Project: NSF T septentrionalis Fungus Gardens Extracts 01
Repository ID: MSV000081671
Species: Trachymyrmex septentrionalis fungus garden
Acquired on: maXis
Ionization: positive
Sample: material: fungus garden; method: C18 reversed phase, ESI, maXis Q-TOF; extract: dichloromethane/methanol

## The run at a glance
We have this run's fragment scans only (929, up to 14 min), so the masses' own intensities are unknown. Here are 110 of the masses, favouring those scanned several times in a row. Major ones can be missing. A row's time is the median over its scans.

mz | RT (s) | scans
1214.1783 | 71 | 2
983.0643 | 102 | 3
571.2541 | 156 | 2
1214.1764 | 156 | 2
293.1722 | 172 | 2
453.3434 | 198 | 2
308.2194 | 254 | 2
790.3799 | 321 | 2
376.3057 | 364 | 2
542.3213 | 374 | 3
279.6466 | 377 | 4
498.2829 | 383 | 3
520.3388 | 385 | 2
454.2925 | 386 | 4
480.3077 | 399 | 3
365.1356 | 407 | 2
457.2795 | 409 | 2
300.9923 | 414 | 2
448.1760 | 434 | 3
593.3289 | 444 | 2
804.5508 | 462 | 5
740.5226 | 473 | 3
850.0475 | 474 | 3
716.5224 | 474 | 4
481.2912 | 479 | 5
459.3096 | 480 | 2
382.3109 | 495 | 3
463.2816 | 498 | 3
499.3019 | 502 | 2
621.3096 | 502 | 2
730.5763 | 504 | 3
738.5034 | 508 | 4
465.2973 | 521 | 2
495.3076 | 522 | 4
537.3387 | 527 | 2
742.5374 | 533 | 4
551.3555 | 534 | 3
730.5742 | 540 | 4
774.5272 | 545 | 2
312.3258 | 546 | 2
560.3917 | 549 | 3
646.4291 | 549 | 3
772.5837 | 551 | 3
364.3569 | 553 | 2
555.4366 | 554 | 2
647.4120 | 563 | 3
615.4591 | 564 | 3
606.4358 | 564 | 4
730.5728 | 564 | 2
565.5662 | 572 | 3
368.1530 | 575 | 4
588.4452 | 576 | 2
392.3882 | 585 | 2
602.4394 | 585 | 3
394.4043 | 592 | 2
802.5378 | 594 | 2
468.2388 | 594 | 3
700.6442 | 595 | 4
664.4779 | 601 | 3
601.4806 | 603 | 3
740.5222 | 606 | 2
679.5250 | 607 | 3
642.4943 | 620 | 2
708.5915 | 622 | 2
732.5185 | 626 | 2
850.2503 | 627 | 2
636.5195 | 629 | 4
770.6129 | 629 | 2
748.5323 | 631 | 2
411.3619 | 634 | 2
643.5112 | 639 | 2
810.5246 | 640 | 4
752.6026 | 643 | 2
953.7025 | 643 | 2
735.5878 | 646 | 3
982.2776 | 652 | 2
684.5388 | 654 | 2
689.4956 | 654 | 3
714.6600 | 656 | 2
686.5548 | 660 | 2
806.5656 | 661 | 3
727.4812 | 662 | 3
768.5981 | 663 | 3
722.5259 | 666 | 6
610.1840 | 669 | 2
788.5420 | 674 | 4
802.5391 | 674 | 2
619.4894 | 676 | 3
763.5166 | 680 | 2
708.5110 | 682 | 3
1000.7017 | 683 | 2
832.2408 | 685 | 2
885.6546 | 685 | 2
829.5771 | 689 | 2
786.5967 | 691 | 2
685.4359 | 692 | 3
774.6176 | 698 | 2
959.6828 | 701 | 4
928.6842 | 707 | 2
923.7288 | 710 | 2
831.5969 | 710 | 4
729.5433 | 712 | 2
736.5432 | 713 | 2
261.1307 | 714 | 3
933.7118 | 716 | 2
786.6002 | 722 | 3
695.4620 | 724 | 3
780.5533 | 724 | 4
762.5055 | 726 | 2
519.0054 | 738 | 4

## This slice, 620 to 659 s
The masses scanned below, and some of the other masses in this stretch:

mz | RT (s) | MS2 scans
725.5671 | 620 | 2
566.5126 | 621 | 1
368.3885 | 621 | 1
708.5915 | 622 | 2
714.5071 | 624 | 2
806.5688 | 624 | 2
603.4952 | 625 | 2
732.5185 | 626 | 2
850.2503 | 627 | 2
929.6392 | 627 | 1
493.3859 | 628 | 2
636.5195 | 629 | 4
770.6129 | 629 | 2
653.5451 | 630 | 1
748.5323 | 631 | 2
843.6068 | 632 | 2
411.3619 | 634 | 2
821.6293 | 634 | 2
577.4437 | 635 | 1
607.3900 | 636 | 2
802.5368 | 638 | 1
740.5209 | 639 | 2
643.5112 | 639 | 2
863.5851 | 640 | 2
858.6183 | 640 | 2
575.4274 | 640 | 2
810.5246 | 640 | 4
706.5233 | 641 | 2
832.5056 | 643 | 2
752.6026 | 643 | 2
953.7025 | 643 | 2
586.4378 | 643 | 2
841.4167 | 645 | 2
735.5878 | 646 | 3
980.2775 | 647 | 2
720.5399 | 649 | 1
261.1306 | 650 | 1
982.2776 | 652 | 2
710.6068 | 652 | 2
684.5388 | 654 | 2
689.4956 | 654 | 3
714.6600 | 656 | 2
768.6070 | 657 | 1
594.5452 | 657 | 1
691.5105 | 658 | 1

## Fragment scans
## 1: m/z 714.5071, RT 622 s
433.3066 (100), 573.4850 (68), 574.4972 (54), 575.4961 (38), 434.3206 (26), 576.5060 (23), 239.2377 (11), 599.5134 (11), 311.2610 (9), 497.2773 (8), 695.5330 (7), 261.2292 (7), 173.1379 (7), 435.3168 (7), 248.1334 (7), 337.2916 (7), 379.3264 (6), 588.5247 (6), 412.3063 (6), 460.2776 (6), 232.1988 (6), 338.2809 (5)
phosphatidylethanolamine; PE 34:3; C39H72NO8P; [M+H]+. Sum composition; the individual chains are not resolved.
Assigned peaks: 599.5134 C36H72O4P+ loss of C3HNO4; 574.4972 C33H69NO4P+ loss of C6H4O4; 573.4850 C37H65O4+ loss of C2H8NO4P; 433.3066 C23H46O5P+; 412.3063 C23H42NO5+; 338.2809 C17H41NO3P+; 239.2377 C16H31O+

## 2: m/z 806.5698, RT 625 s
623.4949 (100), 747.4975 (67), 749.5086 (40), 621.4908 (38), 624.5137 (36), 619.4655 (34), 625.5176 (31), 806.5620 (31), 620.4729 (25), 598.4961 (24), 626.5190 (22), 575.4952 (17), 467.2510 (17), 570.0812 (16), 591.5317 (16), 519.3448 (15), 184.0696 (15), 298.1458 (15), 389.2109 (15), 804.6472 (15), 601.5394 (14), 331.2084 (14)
A weak lead: PC O-36:4;O, C44H82NO8P, [M+Na]+. A better scan would help confirm this.
Assigned peaks: 806.5620 C44H82NNaO8P+ precursor; 749.5086 C41H75NaO8P+ loss of C3H7N; 519.3448 C27H52O7P+; 389.2109 C26H29O3+

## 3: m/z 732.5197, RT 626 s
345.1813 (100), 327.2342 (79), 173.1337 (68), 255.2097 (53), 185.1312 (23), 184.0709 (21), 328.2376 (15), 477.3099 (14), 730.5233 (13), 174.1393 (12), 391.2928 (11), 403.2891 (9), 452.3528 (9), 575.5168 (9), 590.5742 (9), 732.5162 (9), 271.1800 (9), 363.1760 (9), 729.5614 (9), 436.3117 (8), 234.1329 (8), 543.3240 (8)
The ion is C46H70NO6+. A better scan would help confirm this.

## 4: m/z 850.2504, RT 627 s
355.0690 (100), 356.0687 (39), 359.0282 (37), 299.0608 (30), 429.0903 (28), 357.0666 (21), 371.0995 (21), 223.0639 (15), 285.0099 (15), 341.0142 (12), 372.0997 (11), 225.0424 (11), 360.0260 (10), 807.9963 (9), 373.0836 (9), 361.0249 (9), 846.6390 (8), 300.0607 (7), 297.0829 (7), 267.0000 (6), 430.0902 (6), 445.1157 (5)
Reads as siloxane background ion.

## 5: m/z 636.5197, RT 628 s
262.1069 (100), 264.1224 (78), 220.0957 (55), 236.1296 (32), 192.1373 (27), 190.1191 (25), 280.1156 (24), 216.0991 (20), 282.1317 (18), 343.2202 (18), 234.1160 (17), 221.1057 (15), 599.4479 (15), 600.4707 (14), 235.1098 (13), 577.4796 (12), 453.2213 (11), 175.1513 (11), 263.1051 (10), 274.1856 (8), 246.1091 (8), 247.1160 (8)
Best ion formula, uncertain: C38H70NO6+.
Assigned peaks: 577.4796 C36H65O5+ loss of C2H5NO; 264.1224 C14H18NO4+; 262.1069 C14H16NO4+; 220.0957 C12H14NO3+; 192.1373 C12H18NO+

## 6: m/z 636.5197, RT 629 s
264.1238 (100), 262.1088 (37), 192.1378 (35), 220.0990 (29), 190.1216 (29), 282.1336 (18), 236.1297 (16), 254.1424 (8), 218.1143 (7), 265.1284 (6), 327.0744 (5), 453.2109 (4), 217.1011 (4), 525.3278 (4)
Best ion formula, uncertain: C38H70NO6+. A better scan would help confirm this.
Assigned peaks: 282.1336 C14H20NO5+; 264.1238 C14H18NO4+; 217.1011 C17H13+; 192.1378 C12H18NO+; 190.1216 C12H16NO+

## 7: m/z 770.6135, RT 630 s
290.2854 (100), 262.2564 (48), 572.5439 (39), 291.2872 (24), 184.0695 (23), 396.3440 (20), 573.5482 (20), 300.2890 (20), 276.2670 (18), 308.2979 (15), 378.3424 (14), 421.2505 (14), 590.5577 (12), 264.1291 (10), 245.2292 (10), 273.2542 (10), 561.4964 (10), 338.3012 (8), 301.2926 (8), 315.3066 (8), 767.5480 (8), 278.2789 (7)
Best ion formula, uncertain: C44H84NO9+.

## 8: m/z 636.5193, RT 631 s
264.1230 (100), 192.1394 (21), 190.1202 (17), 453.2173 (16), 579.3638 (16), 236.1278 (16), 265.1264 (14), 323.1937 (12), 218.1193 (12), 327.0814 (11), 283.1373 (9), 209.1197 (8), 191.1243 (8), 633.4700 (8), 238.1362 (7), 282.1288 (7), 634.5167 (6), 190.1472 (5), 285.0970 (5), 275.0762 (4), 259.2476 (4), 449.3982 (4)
Best ion formula, uncertain: C38H70NO6+. A better scan would help confirm this.
Assigned peaks: 449.3982 C29H53O3+ loss of C9H17NO3; 264.1230 C14H18NO4+; 236.1278 C13H18NO3+

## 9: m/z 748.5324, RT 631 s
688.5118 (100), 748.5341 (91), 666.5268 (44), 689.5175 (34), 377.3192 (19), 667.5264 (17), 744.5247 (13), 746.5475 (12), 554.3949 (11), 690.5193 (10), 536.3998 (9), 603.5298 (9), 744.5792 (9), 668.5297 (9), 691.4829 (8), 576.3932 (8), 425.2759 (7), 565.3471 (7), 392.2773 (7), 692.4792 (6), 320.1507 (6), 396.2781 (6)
Best ion formula, uncertain: C41H75NNaO9+. This ion alone may not settle the call.
Assigned peaks: 748.5341 C41H75NNaO9+ precursor; 688.5118 C39H71NNaO7+ loss of C2H4O2; 603.5298 C37H72NaO4+ loss of C4H3NO5; 425.2759 C20H41O9+

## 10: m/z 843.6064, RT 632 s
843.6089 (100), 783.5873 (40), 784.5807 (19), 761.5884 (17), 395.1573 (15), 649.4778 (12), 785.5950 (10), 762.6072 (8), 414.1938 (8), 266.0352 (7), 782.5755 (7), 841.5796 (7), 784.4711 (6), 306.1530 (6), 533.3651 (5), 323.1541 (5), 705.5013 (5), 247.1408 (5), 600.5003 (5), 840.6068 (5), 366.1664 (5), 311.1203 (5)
Mass differences fit C2H4O2 to 783.5873.

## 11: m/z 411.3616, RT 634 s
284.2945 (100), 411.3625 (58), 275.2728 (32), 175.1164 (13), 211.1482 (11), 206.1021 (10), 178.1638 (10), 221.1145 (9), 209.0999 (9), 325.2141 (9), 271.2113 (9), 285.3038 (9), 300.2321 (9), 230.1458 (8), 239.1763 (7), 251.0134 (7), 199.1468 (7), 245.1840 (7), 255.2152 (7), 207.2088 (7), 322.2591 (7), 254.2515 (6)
The ion is C29H47O+. A better scan would help confirm this.

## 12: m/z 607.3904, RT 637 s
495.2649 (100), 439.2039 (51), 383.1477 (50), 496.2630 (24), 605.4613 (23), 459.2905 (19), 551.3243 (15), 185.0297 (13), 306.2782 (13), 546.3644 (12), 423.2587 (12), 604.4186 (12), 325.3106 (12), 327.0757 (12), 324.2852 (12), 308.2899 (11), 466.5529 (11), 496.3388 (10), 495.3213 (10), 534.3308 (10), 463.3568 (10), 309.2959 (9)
Best ion formula, uncertain: C38H56O4P+.

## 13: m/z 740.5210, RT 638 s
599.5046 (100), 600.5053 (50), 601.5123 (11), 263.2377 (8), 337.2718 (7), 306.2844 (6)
Fragments are those of a phosphatidylethanolamine. Mass fits PE 36:4, C41H74NO8P, as [M+H]+.
Assigned peaks: 599.5046 C39H67O4+ loss of C2H8NO4P; 337.2718 C21H37O3+; 263.2377 C18H31O+

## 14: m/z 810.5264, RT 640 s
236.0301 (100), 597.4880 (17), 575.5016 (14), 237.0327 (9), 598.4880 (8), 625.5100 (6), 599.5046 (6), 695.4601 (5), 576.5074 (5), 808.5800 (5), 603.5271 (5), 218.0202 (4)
C42H78NNaO10P+; most likely C42H78NO10P as [M+Na]+. No structure assigned. Class: Glycerophospholipids.
Assigned peaks: 695.4601 C37H69NaO8P+ loss of C5H9NO2; 599.5046 C39H67O4+; 597.4880 C39H65O4+; 236.0301 C5H12NNaO6P+

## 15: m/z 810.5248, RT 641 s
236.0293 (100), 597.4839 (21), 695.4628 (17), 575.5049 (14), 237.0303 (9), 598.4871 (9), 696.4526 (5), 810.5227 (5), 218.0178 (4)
C42H78NNaO10P+; most likely C42H78NO10P as [M+Na]+. No structure assigned. Class: Glycerophospholipids.
Assigned peaks: 810.5227 C42H78NNaO10P+ precursor; 575.5049 C37H67O4+; 236.0293 C5H12NNaO6P+; 218.0178 C5H10NNaO5P+

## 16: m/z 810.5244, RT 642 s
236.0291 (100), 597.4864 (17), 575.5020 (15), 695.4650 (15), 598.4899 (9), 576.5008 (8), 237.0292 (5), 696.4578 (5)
C42H78NNaO10P+; most likely C42H78NO10P as [M+Na]+. No structure assigned. Class: Glycerophospholipids.
Possible structures for C42H78NO10P [M+Na]+ (probability): CCCCCC=CCC=CCCCCCCCC(=O)OC(COC(=O)CCCCCCCCCCCCCCC)COP(=O)(O)OCCNC(C)C(=O)O 0.46; something else 0.54
Assigned peaks: 695.4650 C39H68O8P+; 237.0292 C9H11NaO4P+; 236.0291 C5H12NNaO6P+

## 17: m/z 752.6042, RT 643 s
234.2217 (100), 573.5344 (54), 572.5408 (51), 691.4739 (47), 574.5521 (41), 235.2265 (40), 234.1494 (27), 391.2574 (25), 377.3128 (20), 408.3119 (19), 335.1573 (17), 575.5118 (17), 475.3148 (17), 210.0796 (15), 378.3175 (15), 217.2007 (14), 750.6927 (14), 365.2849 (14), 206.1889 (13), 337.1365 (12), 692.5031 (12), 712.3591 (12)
Best ion formula, uncertain: C44H82NO8+.
Assigned peaks: 572.5408 C38H70NO2+ loss of C6H12O6; 408.3119 C24H42NO4+; 365.2849 C26H37O+; 234.2217 C16H28N+; 234.1494 C14H20NO2+

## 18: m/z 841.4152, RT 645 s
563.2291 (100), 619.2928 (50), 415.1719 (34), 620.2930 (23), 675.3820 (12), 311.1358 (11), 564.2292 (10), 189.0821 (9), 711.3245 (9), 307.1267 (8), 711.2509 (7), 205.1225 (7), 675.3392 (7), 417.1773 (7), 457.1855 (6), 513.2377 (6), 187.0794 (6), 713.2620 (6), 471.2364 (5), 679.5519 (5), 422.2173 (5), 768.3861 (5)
Best ion formula, uncertain: C49H61O12+. A better scan would help confirm this.

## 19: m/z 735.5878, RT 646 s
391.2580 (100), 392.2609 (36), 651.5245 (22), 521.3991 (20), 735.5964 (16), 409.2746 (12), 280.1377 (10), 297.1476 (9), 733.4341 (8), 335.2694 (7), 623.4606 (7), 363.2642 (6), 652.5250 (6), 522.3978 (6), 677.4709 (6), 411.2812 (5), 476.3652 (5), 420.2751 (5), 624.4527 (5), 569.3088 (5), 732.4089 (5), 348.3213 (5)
Best ion formula, uncertain: C43H79N2O7+.
Assigned peaks: 651.5245 C42H69NO4+•; 623.4606 C35H63N2O7+ loss of C8H16; 420.2751 C24H38NO5+; 391.2580 C22H35N2O4+; 363.2642 C21H35N2O3+; 335.2694 C20H35N2O2+; 297.1476 C19H21O3+; 280.1377 C11H22NO7+

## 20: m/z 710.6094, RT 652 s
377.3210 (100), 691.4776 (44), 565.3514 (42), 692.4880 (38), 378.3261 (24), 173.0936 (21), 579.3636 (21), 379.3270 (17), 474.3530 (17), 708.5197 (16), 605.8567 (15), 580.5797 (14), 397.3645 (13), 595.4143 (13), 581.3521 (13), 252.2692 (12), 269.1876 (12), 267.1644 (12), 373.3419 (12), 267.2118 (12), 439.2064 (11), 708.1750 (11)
Best ion formula, uncertain: C46H80NO4+. A better scan would help confirm this. Some main peaks are unassigned, so the spectrum may be mixed.

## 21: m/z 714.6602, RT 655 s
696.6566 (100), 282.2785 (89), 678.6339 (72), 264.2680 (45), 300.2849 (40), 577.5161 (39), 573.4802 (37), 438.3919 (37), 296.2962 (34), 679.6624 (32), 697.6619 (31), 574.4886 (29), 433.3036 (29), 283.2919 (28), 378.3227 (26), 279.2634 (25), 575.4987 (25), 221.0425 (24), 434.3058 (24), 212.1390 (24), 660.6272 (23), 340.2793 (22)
The ion is C43H88NO6+. A better scan would help confirm this.

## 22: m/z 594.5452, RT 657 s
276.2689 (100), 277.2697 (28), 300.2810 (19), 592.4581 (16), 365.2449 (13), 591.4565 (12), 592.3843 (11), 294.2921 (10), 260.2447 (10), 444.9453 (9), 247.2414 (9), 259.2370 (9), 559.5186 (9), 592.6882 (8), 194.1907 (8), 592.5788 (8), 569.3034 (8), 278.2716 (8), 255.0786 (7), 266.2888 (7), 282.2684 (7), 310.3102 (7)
The ion is C37H72NO4+.
Assigned peaks: 310.3102 C20H40NO+; 300.2810 C22H36+•; 276.2689 C19H34N+; 247.2414 C18H31+; 194.1907 C13H24N+

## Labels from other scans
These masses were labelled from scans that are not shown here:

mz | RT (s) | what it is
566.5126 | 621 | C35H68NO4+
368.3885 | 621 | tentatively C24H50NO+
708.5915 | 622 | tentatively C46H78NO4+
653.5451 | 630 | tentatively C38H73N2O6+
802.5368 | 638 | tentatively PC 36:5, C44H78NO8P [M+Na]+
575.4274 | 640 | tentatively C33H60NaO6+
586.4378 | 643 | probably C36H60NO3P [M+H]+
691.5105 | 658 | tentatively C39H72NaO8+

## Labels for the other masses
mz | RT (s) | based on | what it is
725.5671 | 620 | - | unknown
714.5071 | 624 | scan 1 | PE 34:3, C39H72NO8P [M+H]+
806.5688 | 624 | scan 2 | tentatively PC O-36:4;O, C44H82NO8P [M+Na]+
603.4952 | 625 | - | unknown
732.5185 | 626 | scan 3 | probably C46H70NO6+
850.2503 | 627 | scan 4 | probably a siloxane background ion
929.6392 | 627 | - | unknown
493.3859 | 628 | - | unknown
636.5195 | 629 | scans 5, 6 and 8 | tentatively C38H70NO6+
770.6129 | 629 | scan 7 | tentatively C44H84NO9+
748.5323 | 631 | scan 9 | tentatively C41H75NNaO9+
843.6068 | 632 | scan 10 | unknown
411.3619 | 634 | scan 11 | probably C29H47O+
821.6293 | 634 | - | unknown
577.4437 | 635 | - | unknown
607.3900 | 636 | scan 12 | tentatively C38H56O4P+
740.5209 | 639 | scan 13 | PE 36:4, C41H74NO8P [M+H]+
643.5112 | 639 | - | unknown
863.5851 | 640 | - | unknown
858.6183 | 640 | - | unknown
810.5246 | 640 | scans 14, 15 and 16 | probably C42H78NO10P [M+Na]+
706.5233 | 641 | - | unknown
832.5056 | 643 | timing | probably [M+2Na-H]+ of the molecule that gives 810.5246 (C42H78NO10P)
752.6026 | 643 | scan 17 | tentatively C44H82NO8+
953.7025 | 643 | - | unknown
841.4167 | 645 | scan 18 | tentatively C49H61O12+
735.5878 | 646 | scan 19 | tentatively C43H79N2O7+
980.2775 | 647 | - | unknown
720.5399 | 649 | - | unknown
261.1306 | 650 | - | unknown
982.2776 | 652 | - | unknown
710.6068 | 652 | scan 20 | tentatively C46H80NO4+ (the spectrum may be mixed)
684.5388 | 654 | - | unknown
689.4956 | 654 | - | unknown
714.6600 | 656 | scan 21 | probably C43H88NO6+
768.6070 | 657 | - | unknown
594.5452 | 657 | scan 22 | C37H72NO4+

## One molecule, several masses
- At 640 s, 2 masses probably come from one molecule, C42H78NO10P: 810.5246 [M+Na]+ and 832.5056 [M+2Na-H]+.